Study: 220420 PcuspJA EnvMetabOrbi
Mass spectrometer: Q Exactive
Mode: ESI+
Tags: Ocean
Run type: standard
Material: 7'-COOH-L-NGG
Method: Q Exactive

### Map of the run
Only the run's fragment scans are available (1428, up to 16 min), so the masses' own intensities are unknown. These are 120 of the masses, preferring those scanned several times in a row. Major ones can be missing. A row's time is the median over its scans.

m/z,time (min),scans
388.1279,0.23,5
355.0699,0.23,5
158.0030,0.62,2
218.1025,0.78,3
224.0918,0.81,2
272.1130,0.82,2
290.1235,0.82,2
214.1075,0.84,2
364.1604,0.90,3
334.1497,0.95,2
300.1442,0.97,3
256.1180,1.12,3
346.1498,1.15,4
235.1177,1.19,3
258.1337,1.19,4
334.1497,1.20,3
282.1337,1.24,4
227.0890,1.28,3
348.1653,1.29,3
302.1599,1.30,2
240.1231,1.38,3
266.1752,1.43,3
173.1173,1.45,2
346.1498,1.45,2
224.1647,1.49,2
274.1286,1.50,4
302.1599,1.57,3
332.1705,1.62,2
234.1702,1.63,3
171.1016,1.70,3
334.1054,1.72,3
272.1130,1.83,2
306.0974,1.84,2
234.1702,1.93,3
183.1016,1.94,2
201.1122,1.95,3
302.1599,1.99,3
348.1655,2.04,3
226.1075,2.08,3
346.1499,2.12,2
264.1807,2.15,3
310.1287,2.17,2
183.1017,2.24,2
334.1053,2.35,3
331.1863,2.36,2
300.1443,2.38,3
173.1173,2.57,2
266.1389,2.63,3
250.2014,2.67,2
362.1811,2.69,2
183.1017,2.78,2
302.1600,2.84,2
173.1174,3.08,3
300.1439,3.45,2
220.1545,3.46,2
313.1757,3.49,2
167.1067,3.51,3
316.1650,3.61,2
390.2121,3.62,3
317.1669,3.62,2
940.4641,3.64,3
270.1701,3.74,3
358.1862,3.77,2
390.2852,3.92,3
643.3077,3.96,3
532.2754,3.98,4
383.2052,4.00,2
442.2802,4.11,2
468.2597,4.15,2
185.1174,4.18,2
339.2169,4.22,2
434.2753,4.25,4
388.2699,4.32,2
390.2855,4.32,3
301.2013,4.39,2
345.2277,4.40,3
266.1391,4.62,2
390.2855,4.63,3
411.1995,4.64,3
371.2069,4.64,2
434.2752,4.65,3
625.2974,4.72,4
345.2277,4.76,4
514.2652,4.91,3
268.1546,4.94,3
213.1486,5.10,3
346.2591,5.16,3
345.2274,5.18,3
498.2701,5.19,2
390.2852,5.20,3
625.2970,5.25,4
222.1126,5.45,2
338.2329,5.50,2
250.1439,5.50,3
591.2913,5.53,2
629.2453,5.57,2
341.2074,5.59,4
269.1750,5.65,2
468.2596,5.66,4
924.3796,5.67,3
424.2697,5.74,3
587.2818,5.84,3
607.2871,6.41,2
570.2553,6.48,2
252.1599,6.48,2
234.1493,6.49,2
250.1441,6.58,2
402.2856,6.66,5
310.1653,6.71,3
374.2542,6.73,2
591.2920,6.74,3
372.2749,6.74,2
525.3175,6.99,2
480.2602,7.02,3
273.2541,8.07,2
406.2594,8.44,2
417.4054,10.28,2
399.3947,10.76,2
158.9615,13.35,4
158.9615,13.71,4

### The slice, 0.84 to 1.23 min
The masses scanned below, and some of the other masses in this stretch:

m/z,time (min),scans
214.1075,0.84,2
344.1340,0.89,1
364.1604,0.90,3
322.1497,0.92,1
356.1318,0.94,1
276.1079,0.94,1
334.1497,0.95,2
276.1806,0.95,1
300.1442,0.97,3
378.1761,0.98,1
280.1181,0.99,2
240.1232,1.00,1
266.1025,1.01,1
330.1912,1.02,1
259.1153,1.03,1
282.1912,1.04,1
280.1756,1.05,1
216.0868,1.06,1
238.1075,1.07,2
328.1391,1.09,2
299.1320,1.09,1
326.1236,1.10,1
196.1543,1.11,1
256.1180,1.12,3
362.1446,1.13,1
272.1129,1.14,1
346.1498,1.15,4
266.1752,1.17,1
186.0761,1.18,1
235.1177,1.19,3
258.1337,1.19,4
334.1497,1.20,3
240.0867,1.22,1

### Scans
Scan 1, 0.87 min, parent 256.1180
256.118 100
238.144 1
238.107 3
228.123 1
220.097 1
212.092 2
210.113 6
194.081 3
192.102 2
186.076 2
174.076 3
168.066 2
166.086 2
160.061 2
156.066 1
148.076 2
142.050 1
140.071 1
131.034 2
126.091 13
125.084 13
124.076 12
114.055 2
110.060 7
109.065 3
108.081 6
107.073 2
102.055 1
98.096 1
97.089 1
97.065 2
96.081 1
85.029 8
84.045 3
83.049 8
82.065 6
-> Composition C12H18NO5+; not identified further. Confidence 1.00. Class: Carboxylic acids and derivatives.
Annotated peaks:
- 82.065 C5H8N+
- 83.049 C5H7O+
- 84.045 C4H6NO+
- 85.029 C4H5O2+
- 96.081 C6H10N+
- 97.065 C6H9O+
- 98.096 C6H12N+
- 102.055 C4H8NO2+
- 107.073 C7H9N+•
- 108.081 C7H10N+
- 109.065 C7H9O+
- 110.060 C6H8NO+
- 114.055 C5H8NO2+
- 124.076 C7H10NO+
- 126.091 C7H12NO+
- 131.034 C5H7O4+
- 140.071 C7H10NO2+
- 142.050 C6H8NO3+
- 148.076 C9H10NO+
- 156.066 C7H10NO3+
- 160.061 C6H10NO4+ loss of C6H8O
- 166.086 C9H12NO2+ loss of C3H6O3
- 168.066 C8H10NO3+ loss of C4H8O2
- 174.076 C7H12NO4+ loss of C5H6O
- 186.076 C8H12NO4+ loss of C4H6O
- 192.102 C11H14NO2+ loss of CH2O2 + H2O
- 194.081 C10H12NO3+ loss of C2H6O2
- 210.113 C11H16NO3+ loss of CH2O2
- 212.092 C10H14NO4+ loss of C2H4O
- 220.097 C12H14NO3+ loss of 2 H2O
- 228.123 C11H18NO4+ loss of CO
- 238.107 C12H16NO4+ loss of H2O
- 256.118 C12H18NO5+ (precursor)

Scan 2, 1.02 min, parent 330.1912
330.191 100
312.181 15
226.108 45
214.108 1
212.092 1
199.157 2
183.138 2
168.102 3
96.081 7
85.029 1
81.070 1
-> Likely formula C16H27NO6 ([M+H]+, ion C16H28NO6+). Confidence 0.74. Class: Carboxylic acids and derivatives.
Annotated peaks:
- 96.081 C6H10N+
- 168.102 C9H14NO2+
- 183.138 C11H19O2+
- 226.108 C11H16NO4+
- 312.181 C16H26NO5+ loss of H2O
- 330.191 C16H28NO6+ (precursor)

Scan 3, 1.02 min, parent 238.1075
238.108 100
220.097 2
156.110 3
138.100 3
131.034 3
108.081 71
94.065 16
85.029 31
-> Composition C12H16NO4+; not identified further. Confidence 0.97.
Structure candidates for C12H16NO4 [M]+, most likely first:
- Cc1cc(C)c[n+](C(CCC(=O)O)C(=O)O)c1 (in silico) (0.11)
- not listed (0.89)
Annotated peaks:
- 85.029 C4H5O2+
- 94.065 C6H8N+
- 108.081 C7H10N+
- 131.034 C5H7O4+
- 238.108 C12H16NO4+ (precursor)

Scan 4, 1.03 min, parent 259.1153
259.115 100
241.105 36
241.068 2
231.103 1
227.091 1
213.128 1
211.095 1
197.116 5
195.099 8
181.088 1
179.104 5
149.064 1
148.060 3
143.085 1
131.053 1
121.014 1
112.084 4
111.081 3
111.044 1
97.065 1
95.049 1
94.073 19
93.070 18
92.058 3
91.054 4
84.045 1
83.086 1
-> Ion formula probably C10H20NaO6+. Confidence 0.59.
Annotated peaks:
- 91.054 C7H7+
- 93.070 C7H9+
- 111.081 C7H11O+
- 179.104 C9H16NaO2+ loss of CH4O4
- 195.099 C9H16NaO3+ loss of CH2O2 + H2O
- 197.116 C9H18NaO3+ loss of CH2O3
- 241.105 C10H18NaO5+ loss of H2O
- 259.115 C10H20NaO6+ (precursor)

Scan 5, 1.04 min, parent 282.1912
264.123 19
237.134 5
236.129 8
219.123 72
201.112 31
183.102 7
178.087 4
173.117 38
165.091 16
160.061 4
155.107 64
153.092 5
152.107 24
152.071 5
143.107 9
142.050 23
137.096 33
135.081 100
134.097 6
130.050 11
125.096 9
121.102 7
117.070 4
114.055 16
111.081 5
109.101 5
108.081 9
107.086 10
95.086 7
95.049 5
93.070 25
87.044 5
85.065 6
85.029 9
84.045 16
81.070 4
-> Ion formula probably C12H28NO6+. This spectrum alone may not be enough to confirm it. Confidence 0.70.
Annotated peaks:
- 85.029 C4H5O2+
- 85.065 C5H9O+
- 87.044 C4H7O2+
- 93.070 C7H9+
- 95.049 C6H7O+
- 95.086 C7H11+
- 107.086 C8H11+
- 109.101 C8H13+
- 111.081 C7H11O+
- 125.096 C8H13O+
- 135.081 C9H11O+
- 143.107 C8H15O2+
- 152.071 C8H10NO2+
- 152.107 C9H14NO+
- 153.092 C9H13O2+
- 155.107 C9H15O2+
- 165.091 C10H13O2+
- 173.117 C9H17O3+
- 183.102 C10H15O3+
- 201.112 C10H17O4+
- 219.123 C10H19O5+
- 237.134 C10H21O6+ loss of C2H7N

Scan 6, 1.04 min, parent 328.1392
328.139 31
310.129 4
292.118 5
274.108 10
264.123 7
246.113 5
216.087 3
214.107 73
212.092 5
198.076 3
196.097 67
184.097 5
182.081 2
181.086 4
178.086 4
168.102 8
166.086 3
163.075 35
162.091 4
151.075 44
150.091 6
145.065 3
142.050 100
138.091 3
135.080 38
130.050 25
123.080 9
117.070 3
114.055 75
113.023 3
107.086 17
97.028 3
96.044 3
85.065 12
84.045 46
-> Composition C15H22NO7+; not identified further. Confidence 1.00. Class: Carboxylic acids and derivatives.
Annotated peaks:
- 84.045 C4H6NO+
- 85.065 C5H9O+
- 107.086 C8H11+
- 114.055 C5H8NO2+
- 123.080 C8H11O+
- 130.050 C5H8NO3+
- 135.080 C9H11O+
- 142.050 C6H8NO3+
- 150.091 C9H12NO+
- 151.075 C9H11O2+
- 163.075 C10H11O2+
- 168.102 C9H14NO2+
- 184.097 C9H14NO3+
- 196.097 C10H14NO3+
- 212.092 C10H14NO4+
- 214.107 C10H16NO4+
- 246.113 C14H16NO3+
- 264.123 C14H18NO4+ loss of CH2O2 + H2O
- 274.108 C15H16NO4+ loss of 3 H2O
- 292.118 C15H18NO5+ loss of 2 H2O
- 328.139 C15H22NO7+ (precursor)

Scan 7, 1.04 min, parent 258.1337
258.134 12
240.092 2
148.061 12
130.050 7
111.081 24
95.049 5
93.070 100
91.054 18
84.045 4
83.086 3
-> Composition C12H20NO5+; not identified further. Confidence 1.00. Class: Carboxylic acids and derivatives.
Annotated peaks:
- 91.054 C7H7+
- 93.070 C7H9+
- 95.049 C6H7O+
- 111.081 C7H11O+
- 130.050 C5H8NO3+
- 148.061 C5H10NO4+
- 258.134 C12H20NO5+ (precursor)

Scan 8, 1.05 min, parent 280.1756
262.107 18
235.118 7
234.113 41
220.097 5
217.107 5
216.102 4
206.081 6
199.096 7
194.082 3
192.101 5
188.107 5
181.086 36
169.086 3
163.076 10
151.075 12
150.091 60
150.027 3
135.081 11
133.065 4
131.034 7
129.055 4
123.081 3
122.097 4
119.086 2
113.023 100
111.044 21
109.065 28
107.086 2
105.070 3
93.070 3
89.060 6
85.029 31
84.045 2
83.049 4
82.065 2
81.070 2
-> Fragments with one fitting formula: 89.060 C4H9O2+. No confident formula. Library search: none.

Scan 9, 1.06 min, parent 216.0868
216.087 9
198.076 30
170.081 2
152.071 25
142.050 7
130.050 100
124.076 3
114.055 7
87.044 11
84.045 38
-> Likely formula C9H13NO5 ([M+H]+, ion C9H14NO5+). Confidence 0.73. Class: Carboxylic acids and derivatives.
Annotated peaks:
- 84.045 C4H6NO+
- 87.044 C4H7O2+
- 114.055 C5H8NO2+
- 130.050 C5H8NO3+ loss of C4H6O2
- 142.050 C6H8NO3+ loss of C3H6O2
- 152.071 C8H10NO2+ loss of CH2O2 + H2O
- 198.076 C9H12NO4+ loss of H2O
- 216.087 C9H14NO5+ (precursor)

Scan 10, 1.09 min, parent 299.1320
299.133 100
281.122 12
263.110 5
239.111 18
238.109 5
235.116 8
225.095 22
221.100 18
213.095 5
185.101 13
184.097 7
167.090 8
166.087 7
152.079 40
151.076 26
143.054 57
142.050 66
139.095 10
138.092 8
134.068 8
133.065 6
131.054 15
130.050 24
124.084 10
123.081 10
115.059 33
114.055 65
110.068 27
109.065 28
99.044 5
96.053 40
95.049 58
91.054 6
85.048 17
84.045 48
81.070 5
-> Ion formula probably C14H20NO6+. The selected precursor is its M+1 isotope peak.

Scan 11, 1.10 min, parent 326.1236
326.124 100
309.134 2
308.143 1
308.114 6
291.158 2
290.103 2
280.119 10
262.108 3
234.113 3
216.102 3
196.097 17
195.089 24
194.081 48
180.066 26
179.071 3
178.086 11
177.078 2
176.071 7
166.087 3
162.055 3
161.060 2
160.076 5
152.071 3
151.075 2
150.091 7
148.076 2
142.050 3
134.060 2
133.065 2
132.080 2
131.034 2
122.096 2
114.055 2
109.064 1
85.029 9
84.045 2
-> Composition C15H20NO7+; not identified further. Confidence 0.99.
Annotated peaks:
- 84.045 C4H6NO+
- 85.029 C4H5O2+
- 114.055 C5H8NO2+
- 131.034 C5H7O4+
- 134.060 C8H8NO+
- 142.050 C6H8NO3+
- 150.091 C9H12NO+
- 152.071 C8H10NO2+
- 160.076 C10H10NO+
- 162.055 C9H8NO2+
- 166.087 C9H12NO2+
- 176.071 C10H10NO2+
- 178.086 C10H12NO2+
- 179.071 C10H11O3+
- 180.066 C9H10NO3+
- 194.081 C10H12NO3+
- 195.089 C10H13NO3+•
- 196.097 C10H14NO3+
- 216.102 C13H14NO2+
- 234.113 C13H16NO3+ loss of C2H4O4
- 262.108 C14H16NO4+ loss of CH2O2 + H2O
- 280.119 C14H18NO5+ loss of CH2O2
- 308.114 C15H18NO6+ loss of H2O
- 326.124 C15H20NO7+ (precursor)

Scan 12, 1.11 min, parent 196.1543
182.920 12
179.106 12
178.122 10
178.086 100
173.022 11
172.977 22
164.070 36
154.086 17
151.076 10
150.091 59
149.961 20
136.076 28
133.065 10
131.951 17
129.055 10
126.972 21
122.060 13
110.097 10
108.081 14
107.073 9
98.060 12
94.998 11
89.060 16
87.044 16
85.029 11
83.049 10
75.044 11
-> Ion formula probably C8H22NO4+. A better scan would help confirm this. Much of the strong signal is not assigned to this ion.

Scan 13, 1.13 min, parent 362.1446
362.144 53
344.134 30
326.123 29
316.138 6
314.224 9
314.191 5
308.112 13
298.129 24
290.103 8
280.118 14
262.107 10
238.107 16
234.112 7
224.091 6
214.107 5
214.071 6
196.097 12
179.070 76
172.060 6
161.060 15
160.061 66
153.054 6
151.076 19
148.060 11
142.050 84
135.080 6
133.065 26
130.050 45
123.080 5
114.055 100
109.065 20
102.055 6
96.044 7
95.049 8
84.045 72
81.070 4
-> Composition C15H24NO9+; not identified further. Confidence 0.93. Class: Carboxylic acids and derivatives.
Annotated peaks:
- 81.070 C6H9+
- 84.045 C4H6NO+
- 95.049 C6H7O+
- 96.044 C5H6NO+
- 102.055 C4H8NO2+
- 109.065 C7H9O+
- 114.055 C5H8NO2+
- 123.080 C8H11O+
- 130.050 C5H8NO3+
- 133.065 C9H9O+
- 135.080 C9H11O+
- 142.050 C6H8NO3+
- 148.060 C5H10NO4+
- 151.076 C9H11O2+
- 153.054 C8H9O3+
- 160.061 C6H10NO4+
- 161.060 C10H9O2+
- 172.060 C7H10NO4+
- 179.070 C10H11O3+
- 196.097 C10H14NO3+
- 214.071 C9H12NO5+
- 214.107 C10H16NO4+
- 224.091 C11H14NO4+
- 234.112 C13H16NO3+
- 238.107 C12H16NO4+
- 262.107 C14H16NO4+
- 280.118 C14H18NO5+
- 290.103 C15H16NO5+
- 298.129 C14H20NO6+ loss of CH2O2 + H2O
- 326.123 C15H20NO7+ loss of 2 H2O
- 344.134 C15H22NO8+ loss of H2O
- 362.144 C15H24NO9+ (precursor)

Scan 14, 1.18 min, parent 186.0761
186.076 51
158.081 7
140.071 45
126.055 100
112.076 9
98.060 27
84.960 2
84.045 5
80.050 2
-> Composition C8H12NO4+; not identified further. Confidence 1.00.
Structure candidates for C8H13NO5 [M+H-H2O]+, most likely first:
- 2-(2-oxopropylamino)pentanedioic acid, CC(=O)CNC(CCC(=O)O)C(=O)O (0.43)
- not listed (0.57)
Annotated peaks:
- 84.045 C4H6NO+
- 98.060 C5H8NO+ loss of C3H4O3
- 112.076 C6H10NO+ loss of C2H2O3
- 126.055 C6H8NO2+ loss of C2H4O2
- 140.071 C7H10NO2+ loss of CH2O2
- 158.081 C7H12NO3+ loss of CO
- 186.076 C8H12NO4+ (precursor)

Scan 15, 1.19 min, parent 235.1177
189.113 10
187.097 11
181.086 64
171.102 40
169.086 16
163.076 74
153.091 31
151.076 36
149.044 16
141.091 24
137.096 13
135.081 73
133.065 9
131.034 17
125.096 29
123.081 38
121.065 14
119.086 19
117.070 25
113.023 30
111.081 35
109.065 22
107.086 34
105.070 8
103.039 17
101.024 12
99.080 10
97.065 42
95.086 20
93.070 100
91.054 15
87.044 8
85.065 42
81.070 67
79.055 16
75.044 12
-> Likely formula C10H18O6 ([M+H]+, ion C10H19O6+). Confidence 0.96.
Annotated peaks:
- 75.044 C3H7O2+
- 79.055 C6H7+
- 81.070 C6H9+
- 85.065 C5H9O+
- 87.044 C4H7O2+
- 91.054 C7H7+
- 93.070 C7H9+
- 95.086 C7H11+
- 97.065 C6H9O+
- 99.080 C6H11O+
- 101.024 C4H5O3+
- 103.039 C4H7O3+
- 105.070 C8H9+
- 107.086 C8H11+
- 109.065 C7H9O+
- 111.081 C7H11O+
- 113.023 C5H5O3+
- 117.070 C9H9+
- 119.086 C9H11+
- 121.065 C8H9O+
- 123.081 C8H11O+
- 125.096 C8H13O+
- 131.034 C5H7O4+
- 133.065 C9H9O+
- 135.081 C9H11O+
- 141.091 C8H13O2+ loss of C2H6O4
- 149.044 C5H9O5+ loss of C5H10O
- 151.076 C9H11O2+
- 153.091 C9H13O2+
- 163.076 C10H11O2+
- 169.086 C9H13O3+
- 171.102 C9H15O3+ loss of CH2O2 + H2O
- 181.086 C10H13O3+ loss of 3 H2O
- 187.097 C9H15O4+ loss of CH4O2
- 189.113 C9H17O4+ loss of CH2O2

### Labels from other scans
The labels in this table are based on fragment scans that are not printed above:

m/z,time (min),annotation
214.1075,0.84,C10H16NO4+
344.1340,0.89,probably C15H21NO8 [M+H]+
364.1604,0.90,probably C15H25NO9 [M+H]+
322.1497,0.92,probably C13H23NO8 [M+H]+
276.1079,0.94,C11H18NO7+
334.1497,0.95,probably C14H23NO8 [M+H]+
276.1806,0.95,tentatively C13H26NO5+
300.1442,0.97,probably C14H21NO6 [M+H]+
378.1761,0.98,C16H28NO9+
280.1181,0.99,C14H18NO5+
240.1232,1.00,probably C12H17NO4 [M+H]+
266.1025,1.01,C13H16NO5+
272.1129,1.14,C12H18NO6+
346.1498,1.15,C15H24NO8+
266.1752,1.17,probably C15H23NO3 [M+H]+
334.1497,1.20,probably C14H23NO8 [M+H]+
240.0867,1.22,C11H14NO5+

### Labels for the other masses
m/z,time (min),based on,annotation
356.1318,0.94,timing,probably [M+Na]+ of the molecule that gives 334.1497 (C14H23NO8)
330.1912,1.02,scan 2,probably C16H27NO6 [M+H]+
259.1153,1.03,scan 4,tentatively C10H20NaO6+
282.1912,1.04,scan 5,tentatively C12H28NO6+
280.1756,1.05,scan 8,no label
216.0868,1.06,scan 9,probably C9H13NO5 [M+H]+
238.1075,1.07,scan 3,C12H16NO4+
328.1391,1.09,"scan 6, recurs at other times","C15H22NO7+ (perhaps background, or a peak's tail)"
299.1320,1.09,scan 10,perhaps an isotope peak of C14H20NO6+
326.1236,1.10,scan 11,C15H20NO7+
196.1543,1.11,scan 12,tentatively C8H22NO4+ (the spectrum may be mixed)
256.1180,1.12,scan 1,C12H18NO5+
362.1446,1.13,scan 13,C15H24NO9+
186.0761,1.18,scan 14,C8H12NO4+
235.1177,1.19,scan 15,probably C10H18O6 [M+H]+
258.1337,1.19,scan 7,C12H20NO5+

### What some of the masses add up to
- At 0.95 min, 2 masses probably come from one molecule, C14H23NO8: 334.1497 [M+H]+ and 356.1318 [M+Na]+.